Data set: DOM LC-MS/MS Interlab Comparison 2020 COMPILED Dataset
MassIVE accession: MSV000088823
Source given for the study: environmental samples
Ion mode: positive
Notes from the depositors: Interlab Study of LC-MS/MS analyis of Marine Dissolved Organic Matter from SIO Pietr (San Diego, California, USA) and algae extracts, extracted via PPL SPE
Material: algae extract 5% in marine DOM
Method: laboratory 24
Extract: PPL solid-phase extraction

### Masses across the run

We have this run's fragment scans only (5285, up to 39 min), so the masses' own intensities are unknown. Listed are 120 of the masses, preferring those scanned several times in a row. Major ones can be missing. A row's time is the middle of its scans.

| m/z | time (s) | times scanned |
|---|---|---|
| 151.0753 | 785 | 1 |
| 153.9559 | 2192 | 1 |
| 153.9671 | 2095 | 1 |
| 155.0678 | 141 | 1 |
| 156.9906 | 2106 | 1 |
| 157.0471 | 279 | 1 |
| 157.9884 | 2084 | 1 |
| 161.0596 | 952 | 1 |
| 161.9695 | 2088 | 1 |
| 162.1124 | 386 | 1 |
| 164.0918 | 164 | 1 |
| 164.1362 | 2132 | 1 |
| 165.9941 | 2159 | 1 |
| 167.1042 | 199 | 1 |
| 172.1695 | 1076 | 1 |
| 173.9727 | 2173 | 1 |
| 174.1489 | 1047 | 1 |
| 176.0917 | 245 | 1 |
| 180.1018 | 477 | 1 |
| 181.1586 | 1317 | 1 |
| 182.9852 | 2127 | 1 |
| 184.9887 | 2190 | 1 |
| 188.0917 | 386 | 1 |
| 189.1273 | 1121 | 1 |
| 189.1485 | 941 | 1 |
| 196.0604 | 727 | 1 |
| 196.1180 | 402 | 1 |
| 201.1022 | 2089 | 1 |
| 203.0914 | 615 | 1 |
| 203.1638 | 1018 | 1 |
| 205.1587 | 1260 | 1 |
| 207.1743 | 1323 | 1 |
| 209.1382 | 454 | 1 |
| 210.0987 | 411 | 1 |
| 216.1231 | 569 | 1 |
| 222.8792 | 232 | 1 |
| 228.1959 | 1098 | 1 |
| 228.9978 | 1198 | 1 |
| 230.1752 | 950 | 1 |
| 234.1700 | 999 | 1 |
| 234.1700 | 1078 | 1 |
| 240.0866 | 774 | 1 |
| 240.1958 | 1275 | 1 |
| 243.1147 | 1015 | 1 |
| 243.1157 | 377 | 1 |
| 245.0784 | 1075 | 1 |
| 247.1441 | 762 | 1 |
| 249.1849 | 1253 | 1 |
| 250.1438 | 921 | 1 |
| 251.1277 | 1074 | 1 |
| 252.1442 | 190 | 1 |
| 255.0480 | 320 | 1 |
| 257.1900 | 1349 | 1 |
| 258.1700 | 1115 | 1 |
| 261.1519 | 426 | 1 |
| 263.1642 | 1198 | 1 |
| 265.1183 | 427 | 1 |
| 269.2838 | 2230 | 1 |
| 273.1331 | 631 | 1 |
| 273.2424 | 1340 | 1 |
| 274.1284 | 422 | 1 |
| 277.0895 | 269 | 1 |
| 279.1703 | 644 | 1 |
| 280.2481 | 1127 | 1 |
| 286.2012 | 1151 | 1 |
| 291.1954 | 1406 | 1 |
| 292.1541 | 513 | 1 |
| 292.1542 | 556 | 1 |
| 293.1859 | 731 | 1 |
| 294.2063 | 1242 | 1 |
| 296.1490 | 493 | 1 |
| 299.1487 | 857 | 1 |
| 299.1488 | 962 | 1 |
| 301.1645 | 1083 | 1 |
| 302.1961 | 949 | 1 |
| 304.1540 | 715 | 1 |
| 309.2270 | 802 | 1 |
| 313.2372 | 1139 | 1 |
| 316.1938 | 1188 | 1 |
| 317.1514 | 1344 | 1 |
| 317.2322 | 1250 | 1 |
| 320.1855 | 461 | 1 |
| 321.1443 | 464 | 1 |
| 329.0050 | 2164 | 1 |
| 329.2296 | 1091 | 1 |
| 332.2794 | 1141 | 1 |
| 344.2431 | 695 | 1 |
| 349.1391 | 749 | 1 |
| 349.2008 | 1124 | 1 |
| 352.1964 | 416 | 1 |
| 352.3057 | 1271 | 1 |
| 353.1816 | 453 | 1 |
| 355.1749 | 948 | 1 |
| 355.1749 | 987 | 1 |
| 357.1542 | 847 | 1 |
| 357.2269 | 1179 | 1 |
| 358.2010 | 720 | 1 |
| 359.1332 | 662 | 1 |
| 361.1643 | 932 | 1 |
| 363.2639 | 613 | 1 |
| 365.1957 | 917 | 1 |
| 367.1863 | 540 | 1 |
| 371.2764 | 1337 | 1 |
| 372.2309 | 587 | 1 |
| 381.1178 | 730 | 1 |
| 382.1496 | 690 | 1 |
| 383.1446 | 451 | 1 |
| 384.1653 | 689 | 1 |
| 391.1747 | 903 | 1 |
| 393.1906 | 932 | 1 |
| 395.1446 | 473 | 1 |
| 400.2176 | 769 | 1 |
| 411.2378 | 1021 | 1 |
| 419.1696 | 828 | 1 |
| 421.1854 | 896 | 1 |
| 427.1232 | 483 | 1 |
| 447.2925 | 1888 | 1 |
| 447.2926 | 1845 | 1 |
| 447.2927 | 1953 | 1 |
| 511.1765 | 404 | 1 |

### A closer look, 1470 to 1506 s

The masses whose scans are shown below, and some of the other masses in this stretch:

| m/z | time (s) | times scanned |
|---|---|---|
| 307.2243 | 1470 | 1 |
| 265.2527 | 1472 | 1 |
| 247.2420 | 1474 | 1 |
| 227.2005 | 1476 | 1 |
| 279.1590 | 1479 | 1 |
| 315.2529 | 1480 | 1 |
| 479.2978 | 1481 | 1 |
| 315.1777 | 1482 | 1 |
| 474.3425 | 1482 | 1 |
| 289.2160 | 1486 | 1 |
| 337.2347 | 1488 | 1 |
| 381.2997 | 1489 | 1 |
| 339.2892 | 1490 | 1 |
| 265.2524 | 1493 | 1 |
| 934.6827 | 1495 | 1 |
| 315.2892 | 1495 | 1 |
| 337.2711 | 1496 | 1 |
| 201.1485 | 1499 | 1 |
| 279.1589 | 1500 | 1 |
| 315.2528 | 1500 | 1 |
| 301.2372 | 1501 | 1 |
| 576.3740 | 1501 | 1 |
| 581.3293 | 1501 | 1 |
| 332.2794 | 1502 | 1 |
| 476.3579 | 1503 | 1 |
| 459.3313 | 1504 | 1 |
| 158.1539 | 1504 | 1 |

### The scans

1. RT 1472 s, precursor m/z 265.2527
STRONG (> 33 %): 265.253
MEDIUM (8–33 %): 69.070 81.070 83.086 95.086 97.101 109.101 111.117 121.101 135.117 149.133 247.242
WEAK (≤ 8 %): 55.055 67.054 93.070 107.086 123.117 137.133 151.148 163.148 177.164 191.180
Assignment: Lipid FA 18:1 (C18H34O2, [M+H-H2O]+), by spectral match.
Assigned peaks: 55.055 C4H7+; 67.054 C5H7+; 69.070 C5H9+; 81.070 C6H9+; 83.086 C6H11+; 93.070 C7H9+; 95.086 C7H11+; 97.101 C7H13+; 107.086 C8H11+; 109.101 C8H13+; 111.117 C8H15+; 121.101 C9H13+; 123.117 C9H15+; 135.117 C10H15+; 137.133 C10H17+; 149.133 C11H17+; 151.148 C11H19+; 163.148 C12H19+; 177.164 C13H21+; 191.180 C14H23+; 247.242 C18H31+; 265.253 C18H33O+ precursor

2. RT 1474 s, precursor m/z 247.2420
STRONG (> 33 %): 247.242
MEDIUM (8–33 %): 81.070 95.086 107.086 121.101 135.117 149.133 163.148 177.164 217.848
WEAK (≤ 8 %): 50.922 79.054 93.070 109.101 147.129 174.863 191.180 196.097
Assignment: Comes out with scan 1, and together they fit one molecule, C18H34O2, as [M+H-H2O]+ there and [M+H-2H2O]+ here. The ion is then C18H31+.
Assigned peaks: 79.054 C6H7+; 81.070 C6H9+; 93.070 C7H9+; 95.086 C7H11+; 107.086 C8H11+; 109.101 C8H13+; 121.101 C9H13+; 135.117 C10H15+; 149.133 C11H17+; 163.148 C12H19+; 177.164 C13H21+; 191.180 C14H23+; 247.242 C18H31+ precursor

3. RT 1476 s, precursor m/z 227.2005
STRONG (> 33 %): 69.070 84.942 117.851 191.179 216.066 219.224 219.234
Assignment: Best ion formula, uncertain: C14H27O2+.

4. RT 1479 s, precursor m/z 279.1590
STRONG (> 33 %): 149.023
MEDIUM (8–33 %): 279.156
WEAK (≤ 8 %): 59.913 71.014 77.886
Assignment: Likely formula C16H22O4 ([M+H]+, ion C16H23O4+). (p = 0.82).
Assigned peaks: 149.023 C8H5O3+; 279.156 C16H23O4+ precursor
Chance of each structure for C16H22O4 [M+H]+: 0.26 Dibutyl phthalate, CCCCOC(=O)c1ccccc1C(=O)OCCCC; 0.06 Octyl hydrogen phthalate, CCCCCCCCOC(=O)c1ccccc1C(=O)O; 0.05 Diisobutyl phthalate, CC(C)COC(=O)c1ccccc1C(=O)OCC(C)C; 0.63 something else

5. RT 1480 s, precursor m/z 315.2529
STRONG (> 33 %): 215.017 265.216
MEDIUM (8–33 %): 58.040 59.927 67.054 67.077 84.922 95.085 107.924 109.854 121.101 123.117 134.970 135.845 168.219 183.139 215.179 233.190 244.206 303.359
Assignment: Best ion formula, uncertain: C18H35O4+.

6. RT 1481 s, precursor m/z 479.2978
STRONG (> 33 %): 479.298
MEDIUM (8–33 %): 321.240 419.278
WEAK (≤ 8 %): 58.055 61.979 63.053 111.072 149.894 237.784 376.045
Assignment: Likely formula C25H44O7 ([M+Na]+, ion C25H44NaO7+). (p = 0.93).
Assigned peaks: 321.240 C18H34NaO3+; 419.278 C23H40NaO5+; 479.298 C25H44NaO7+ precursor

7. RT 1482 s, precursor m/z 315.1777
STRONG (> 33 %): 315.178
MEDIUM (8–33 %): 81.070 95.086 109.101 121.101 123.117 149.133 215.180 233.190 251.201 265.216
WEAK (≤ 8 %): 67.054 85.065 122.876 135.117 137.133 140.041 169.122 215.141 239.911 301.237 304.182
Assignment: By mass alone: 149.133 C11H17+, 137.133 C10H17+, 135.117 C10H15+, 123.117 C9H15+, 121.101 C9H13+, 109.101 C8H13+, 95.086 C7H11+, 85.065 C5H9O+, 81.070 C6H9+, 67.054 C5H7+.

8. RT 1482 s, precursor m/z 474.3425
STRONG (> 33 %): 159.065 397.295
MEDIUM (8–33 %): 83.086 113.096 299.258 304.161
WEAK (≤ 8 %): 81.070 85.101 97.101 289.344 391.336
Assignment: Comes out with scan 6, and the two masses fit one molecule, C25H44O7, as [M+Na]+ there and [M+NH4]+ here. So this ion is probably C25H48NO7+.
Assigned peaks: 81.070 C6H9+; 83.086 C6H11+; 85.101 C6H13+; 97.101 C7H13+; 113.096 C7H13O+; 159.065 C7H11O4+; 299.258 C18H35O3+; 397.295 C23H41O5+

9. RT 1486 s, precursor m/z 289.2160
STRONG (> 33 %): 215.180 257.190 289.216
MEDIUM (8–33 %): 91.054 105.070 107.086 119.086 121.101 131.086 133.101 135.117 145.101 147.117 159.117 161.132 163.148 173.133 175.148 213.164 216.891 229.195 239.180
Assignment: Ion formula C19H29O2+; adduct and structure open. (p = 1.00).
Assigned peaks: 91.054 C7H7+; 105.070 C8H9+; 107.086 C8H11+; 119.086 C9H11+; 121.101 C9H13+; 131.086 C10H11+; 133.101 C10H13+; 135.117 C10H15+; 145.101 C11H13+; 147.117 C11H15+; 159.117 C12H15+; 161.132 C12H17+; 163.148 C12H19+; 173.133 C13H17+; 175.148 C13H19+; 213.164 C16H21+; 215.180 C16H23+; 229.195 C17H25+; 239.180 C18H23+; 257.190 C18H25O+; 289.216 C19H29O2+ precursor

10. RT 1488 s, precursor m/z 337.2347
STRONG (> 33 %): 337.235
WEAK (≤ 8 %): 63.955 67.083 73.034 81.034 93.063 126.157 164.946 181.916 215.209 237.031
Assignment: Ion formula C18H34NaO4+; adduct and structure open. This ion alone may not settle the call.

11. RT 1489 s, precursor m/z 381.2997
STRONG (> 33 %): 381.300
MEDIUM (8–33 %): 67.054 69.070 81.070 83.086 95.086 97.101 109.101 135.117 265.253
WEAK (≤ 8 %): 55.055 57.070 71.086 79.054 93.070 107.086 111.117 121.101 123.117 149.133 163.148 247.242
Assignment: Ion formula C23H41O4+; adduct and structure open. (p = 1.00).
Assigned peaks: 55.055 C4H7+; 57.070 C4H9+; 67.054 C5H7+; 69.070 C5H9+; 71.086 C5H11+; 79.054 C6H7+; 81.070 C6H9+; 83.086 C6H11+; 93.070 C7H9+; 95.086 C7H11+; 97.101 C7H13+; 107.086 C8H11+; 109.101 C8H13+; 111.117 C8H15+; 121.101 C9H13+; 123.117 C9H15+; 135.117 C10H15+; 149.133 C11H17+; 163.148 C12H19+; 247.242 C18H31+; 265.253 C18H33O+; 381.300 C23H41O4+ precursor

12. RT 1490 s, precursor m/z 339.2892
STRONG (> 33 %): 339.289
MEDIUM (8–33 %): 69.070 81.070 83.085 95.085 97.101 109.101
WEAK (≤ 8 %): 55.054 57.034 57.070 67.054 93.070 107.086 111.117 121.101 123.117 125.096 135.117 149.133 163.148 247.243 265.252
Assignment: Likely formula C21H40O4 ([M+H-H2O]+, ion C21H39O3+). (p = 0.96).
Assigned peaks: 55.054 C4H7+; 57.034 C3H5O+; 57.070 C4H9+; 67.054 C5H7+; 69.070 C5H9+; 81.070 C6H9+; 83.085 C6H11+; 93.070 C7H9+; 95.085 C7H11+; 97.101 C7H13+; 107.086 C8H11+; 109.101 C8H13+; 111.117 C8H15+; 121.101 C9H13+; 123.117 C9H15+; 125.096 C8H13O+; 135.117 C10H15+; 149.133 C11H17+; 163.148 C12H19+; 247.243 C18H31+; 265.252 C18H33O+; 339.289 C21H39O3+ precursor

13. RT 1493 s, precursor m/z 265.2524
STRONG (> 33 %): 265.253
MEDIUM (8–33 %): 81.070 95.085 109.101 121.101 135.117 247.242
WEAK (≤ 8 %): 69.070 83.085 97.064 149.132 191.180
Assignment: Ion formula C18H33O+; adduct and structure open. (p = 1.00).
Assigned peaks: 69.070 C5H9+; 81.070 C6H9+; 83.085 C6H11+; 95.085 C7H11+; 97.064 C6H9O+; 109.101 C8H13+; 121.101 C9H13+; 135.117 C10H15+; 149.132 C11H17+; 191.180 C14H23+; 247.242 C18H31+; 265.253 C18H33O+ precursor

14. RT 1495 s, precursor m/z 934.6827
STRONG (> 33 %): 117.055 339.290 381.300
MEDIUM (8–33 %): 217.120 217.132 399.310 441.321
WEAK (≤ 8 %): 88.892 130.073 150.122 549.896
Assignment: Best ion formula, uncertain: C50H96NO14+. This ion alone may not settle the call. (p = 0.62).
Assigned peaks: 117.055 C5H9O3+; 339.290 C21H39O3+; 381.300 C23H41O4+; 399.310 C23H43O5+; 441.321 C25H45O6+

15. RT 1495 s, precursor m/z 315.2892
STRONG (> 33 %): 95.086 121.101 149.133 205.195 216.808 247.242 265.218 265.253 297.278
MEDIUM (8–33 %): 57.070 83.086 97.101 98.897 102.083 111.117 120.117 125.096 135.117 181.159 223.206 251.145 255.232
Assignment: Likely formula C19H38O3 ([M+H]+, ion C19H39O3+). (p = 0.99).
Assigned peaks: 57.070 C4H9+; 83.086 C6H11+; 95.086 C7H11+; 97.101 C7H13+; 111.117 C8H15+; 121.101 C9H13+; 125.096 C8H13O+; 135.117 C10H15+; 149.133 C11H17+; 247.242 C18H31+; 255.232 C16H31O2+; 265.253 C18H33O+; 297.278 C19H37O2+

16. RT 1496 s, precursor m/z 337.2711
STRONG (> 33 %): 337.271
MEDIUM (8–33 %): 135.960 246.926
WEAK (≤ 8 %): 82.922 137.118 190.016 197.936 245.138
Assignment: Comes out with scan 15, and together they fit one molecule, C19H38O3, as [M+H]+ there and [M+Na]+ here. So this ion is probably C19H38NaO3+.

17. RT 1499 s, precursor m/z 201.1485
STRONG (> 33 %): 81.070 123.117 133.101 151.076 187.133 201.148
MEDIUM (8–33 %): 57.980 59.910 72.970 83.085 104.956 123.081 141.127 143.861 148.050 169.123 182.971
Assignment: Likely formula C11H20O3 ([M+H]+, ion C11H21O3+). (p = 0.83).
Assigned peaks: 81.070 C6H9+; 83.085 C6H11+; 123.081 C8H11O+; 123.117 C9H15+; 133.101 C10H13+; 141.127 C9H17O+; 169.123 C10H17O2+; 187.133 C10H19O3+; 201.148 C11H21O3+ precursor

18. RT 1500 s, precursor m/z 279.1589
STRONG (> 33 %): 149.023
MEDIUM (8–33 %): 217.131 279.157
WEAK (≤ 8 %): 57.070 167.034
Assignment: [M+H]+ of C16H22O4; a weak lead is MEHP, CCCCC(CC)COC(=O)c1ccccc1C(=O)O or something close to it. (p = 0.65).
Assigned peaks: 57.070 C4H9+; 149.023 C8H5O3+; 167.034 C8H7O4+; 279.157 C16H23O4+ precursor
Chance of each structure for C16H22O4 [M+H]+: 0.32 MEHP, CCCCC(CC)COC(=O)c1ccccc1C(=O)O; 0.04 Octyl hydrogen phthalate, CCCCCCCCOC(=O)c1ccccc1C(=O)O; 0.64 something else

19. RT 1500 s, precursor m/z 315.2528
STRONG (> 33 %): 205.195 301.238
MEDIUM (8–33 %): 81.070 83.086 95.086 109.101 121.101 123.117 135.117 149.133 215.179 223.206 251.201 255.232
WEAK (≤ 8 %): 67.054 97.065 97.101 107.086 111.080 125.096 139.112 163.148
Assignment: Likely formula C18H34O4 ([M+H]+, ion C18H35O4+). (p = 0.99).
Assigned peaks: 67.054 C5H7+; 81.070 C6H9+; 83.086 C6H11+; 95.086 C7H11+; 97.065 C6H9O+; 97.101 C7H13+; 107.086 C8H11+; 109.101 C8H13+; 111.080 C7H11O+; 121.101 C9H13+; 123.117 C9H15+; 125.096 C8H13O+; 135.117 C10H15+; 139.112 C9H15O+; 149.133 C11H17+; 163.148 C12H19+; 205.195 C15H25+; 215.179 C16H23+; 223.206 C15H27O+; 251.201 C16H27O2+; 255.232 C16H31O2+; 301.238 C17H33O4+

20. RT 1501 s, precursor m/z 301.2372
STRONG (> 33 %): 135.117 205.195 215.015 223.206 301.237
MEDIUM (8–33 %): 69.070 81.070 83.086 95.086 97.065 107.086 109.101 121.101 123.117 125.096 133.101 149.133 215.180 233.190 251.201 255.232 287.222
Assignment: Ion formula C17H33O4+; adduct and structure open. (p = 1.00).
Assigned peaks: 69.070 C5H9+; 81.070 C6H9+; 83.086 C6H11+; 95.086 C7H11+; 97.065 C6H9O+; 107.086 C8H11+; 109.101 C8H13+; 121.101 C9H13+; 123.117 C9H15+; 125.096 C8H13O+; 133.101 C10H13+; 135.117 C10H15+; 149.133 C11H17+; 205.195 C15H25+; 215.180 C16H23+; 223.206 C15H27O+; 233.190 C16H25O+; 251.201 C16H27O2+; 255.232 C16H31O2+; 287.222 C16H31O4+; 301.237 C17H33O4+ precursor

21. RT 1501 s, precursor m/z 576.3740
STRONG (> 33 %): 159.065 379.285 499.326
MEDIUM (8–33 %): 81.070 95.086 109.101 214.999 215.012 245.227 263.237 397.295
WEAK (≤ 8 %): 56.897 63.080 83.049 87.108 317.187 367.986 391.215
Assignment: [M+NH4]+ of C29H50O10; a weak lead is 2,3-diacetyloxypropyl 9,10-diacetyloxyoctadecanoate, CCCCCCCCC(OC(C)=O)C(CCCCCCCC(=O)OCC(COC(C)=O)OC(C)=O)OC(C)=O or something close to it. (p = 0.52).
Assigned peaks: 81.070 C6H9+; 83.049 C5H7O+; 95.086 C7H11+; 109.101 C8H13+; 159.065 C7H11O4+; 245.227 C18H29+; 263.237 C18H31O+; 379.285 C23H39O4+; 397.295 C23H41O5+; 499.326 C27H47O8+
Chance of each structure for C29H50O10 [M+NH4]+: 0.30 2,3-diacetyloxypropyl 9,10-diacetyloxyoctadecanoate, CCCCCCCCC(OC(C)=O)C(CCCCCCCC(=O)OCC(COC(C)=O)OC(C)=O)OC(C)=O; 0.06 1,3-diacetyloxypropan-2-yl 9,10-diacetyloxyoctadecanoate, CCCCCCCCC(OC(C)=O)C(CCCCCCCC(=O)OC(COC(C)=O)COC(C)=O)OC(C)=O; 0.64 something else

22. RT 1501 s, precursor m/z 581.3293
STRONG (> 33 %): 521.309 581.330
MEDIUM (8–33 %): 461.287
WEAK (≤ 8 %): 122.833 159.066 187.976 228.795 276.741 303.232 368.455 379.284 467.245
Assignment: Elutes with scan 21, and the two masses fit one molecule, C29H50O10, as [M+NH4]+ there and [M+Na]+ here. The ion is then C29H50NaO10+.
Assigned peaks: 159.066 C7H11O4+; 303.232 C20H31O2+; 379.284 C23H39O4+; 461.287 C25H42NaO6+; 521.309 C27H46NaO8+; 581.330 C29H50NaO10+ precursor

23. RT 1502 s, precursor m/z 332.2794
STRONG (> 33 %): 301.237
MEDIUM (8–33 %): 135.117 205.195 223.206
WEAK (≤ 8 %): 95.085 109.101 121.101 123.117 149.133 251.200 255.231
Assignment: Ion formula C18H38NO4+; adduct and structure open. (p = 1.00).
Assigned peaks: 95.085 C7H11+; 109.101 C8H13+; 121.101 C9H13+; 123.117 C9H15+; 135.117 C10H15+; 149.133 C11H17+; 205.195 C15H25+; 223.206 C15H27O+; 251.200 C16H27O2+; 255.231 C16H31O2+; 301.237 C17H33O4+

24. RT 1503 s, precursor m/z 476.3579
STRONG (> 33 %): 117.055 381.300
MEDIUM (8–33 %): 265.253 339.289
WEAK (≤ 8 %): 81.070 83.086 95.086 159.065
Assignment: Likely formula C25H46O7 ([M+NH4]+, ion C25H50NO7+). (p = 0.99).
Assigned peaks: 81.070 C6H9+; 83.086 C6H11+; 95.086 C7H11+; 117.055 C5H9O3+; 159.065 C7H11O4+; 265.253 C18H33O+; 339.289 C21H39O3+; 381.300 C23H41O4+
Chance of each structure for C25H46O7 [M+NH4]+: 0.09 CCCCCCCCCCCCCCCC(CC(=O)OC(CO)COC(C)=O)OC(C)=O; 0.91 something else

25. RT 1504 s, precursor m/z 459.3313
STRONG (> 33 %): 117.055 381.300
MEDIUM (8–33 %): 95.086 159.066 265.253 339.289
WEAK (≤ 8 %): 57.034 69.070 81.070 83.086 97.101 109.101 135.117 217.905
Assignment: Comes out with scan 24, and the two masses fit one molecule, C25H46O7, as [M+NH4]+ there and [M+H]+ here. That would make the ion C25H47O7+.
Assigned peaks: 57.034 C3H5O+; 69.070 C5H9+; 81.070 C6H9+; 83.086 C6H11+; 95.086 C7H11+; 97.101 C7H13+; 109.101 C8H13+; 117.055 C5H9O3+; 135.117 C10H15+; 159.066 C7H11O4+; 265.253 C18H33O+; 339.289 C21H39O3+; 381.300 C23H41O4+
Chance of each structure for C25H46O7 [M+H]+: 0.09 CCCCCCCCCCCCCCCC(CC(=O)OC(CO)COC(C)=O)OC(C)=O; 0.91 something else

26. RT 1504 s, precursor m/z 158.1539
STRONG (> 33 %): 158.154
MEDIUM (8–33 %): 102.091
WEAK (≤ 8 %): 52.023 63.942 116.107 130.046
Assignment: Likely formula C9H19NO ([M+H]+, ion C9H20NO+). (p = 0.91).
Assigned peaks: 102.091 C5H12NO+; 116.107 C6H14NO+; 158.154 C9H20NO+ precursor

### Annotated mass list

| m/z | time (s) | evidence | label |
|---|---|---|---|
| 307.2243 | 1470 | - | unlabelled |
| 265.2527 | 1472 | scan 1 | putatively FA 18:1, C18H34O2 [M+H-H2O]+ |
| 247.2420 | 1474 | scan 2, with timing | probably [M+H-2H2O]+ of the molecule that gives 265.2527 (putatively FA 18:1) |
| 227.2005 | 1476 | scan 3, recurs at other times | tentatively C14H27O2+ (perhaps background, or a peak's tail) |
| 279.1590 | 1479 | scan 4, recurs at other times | probably C16H22O4 [M+H]+ (perhaps background, or a peak's tail) |
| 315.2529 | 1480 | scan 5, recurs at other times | tentatively C18H35O4+ (perhaps background, or a peak's tail) |
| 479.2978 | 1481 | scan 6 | probably C25H44O7 [M+Na]+ |
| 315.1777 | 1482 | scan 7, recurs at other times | unlabelled (perhaps background, or a peak's tail) |
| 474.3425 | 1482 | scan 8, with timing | probably [M+NH4]+ of the molecule that gives 479.2978 (C25H44O7) |
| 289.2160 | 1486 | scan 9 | C19H29O2+ |
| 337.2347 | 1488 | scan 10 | probably C18H34NaO4+ |
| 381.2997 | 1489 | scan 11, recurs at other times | C23H41O4+ (perhaps background, or a peak's tail) |
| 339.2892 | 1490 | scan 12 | probably C21H40O4 [M+H-H2O]+ |
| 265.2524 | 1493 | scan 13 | C18H33O+ |
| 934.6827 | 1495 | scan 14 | tentatively C50H96NO14+ |
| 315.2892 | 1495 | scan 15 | probably C19H38O3 [M+H]+ |
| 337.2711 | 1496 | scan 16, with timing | probably [M+Na]+ of the molecule that gives 315.2892 (C19H38O3) |
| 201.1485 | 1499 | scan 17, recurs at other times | probably C11H20O3 [M+H]+ (perhaps background, or a peak's tail) |
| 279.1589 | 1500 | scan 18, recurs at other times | tentatively MEHP or an isomer, C16H22O4 [M+H]+, usually a lab contaminant (perhaps background, or a peak's tail) |
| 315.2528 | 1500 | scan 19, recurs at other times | probably C18H34O4 [M+H]+ (perhaps background, or a peak's tail) |
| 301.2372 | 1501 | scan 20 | C17H33O4+ |
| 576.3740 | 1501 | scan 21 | tentatively 2,3-diacetyloxypropyl 9,10-diacetyloxyoctadecanoate or an isomer, C29H50O10 [M+NH4]+ |
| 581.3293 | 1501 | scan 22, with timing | probably [M+Na]+ of the molecule that gives 576.3740 (C29H50O10) |
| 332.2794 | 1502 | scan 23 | C18H38NO4+ |
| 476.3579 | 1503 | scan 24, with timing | probably [M+NH4]+ of the molecule that gives 459.3313 (C25H46O7) |
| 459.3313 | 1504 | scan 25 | probably C25H46O7 [M+H]+ |
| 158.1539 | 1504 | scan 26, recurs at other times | probably C9H19NO [M+H]+ (perhaps background, or a peak's tail) |

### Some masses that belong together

- At 1472 s, 2 masses probably come from one molecule, putatively FA 18:1 (C18H34O2): 265.2527 [M+H-H2O]+ and 247.2420 [M+H-2H2O]+.
- At 1481 s, 2 masses probably come from one molecule, C25H44O7: 479.2978 [M+Na]+ and 474.3425 [M+NH4]+.
- At 1495 s, 2 masses probably come from one molecule, C19H38O3: 315.2892 [M+H]+ and 337.2711 [M+Na]+.
- At 1501 s, 2 masses probably come from one molecule, tentatively 2,3-diacetyloxypropyl 9,10-diacetyloxyoctadecanoate or an isomer (C29H50O10): 576.3740 [M+NH4]+ and 581.3293 [M+Na]+.
- At 1504 s, 2 masses probably come from one molecule, C25H46O7: 459.3313 [M+H]+ and 476.3579 [M+NH4]+.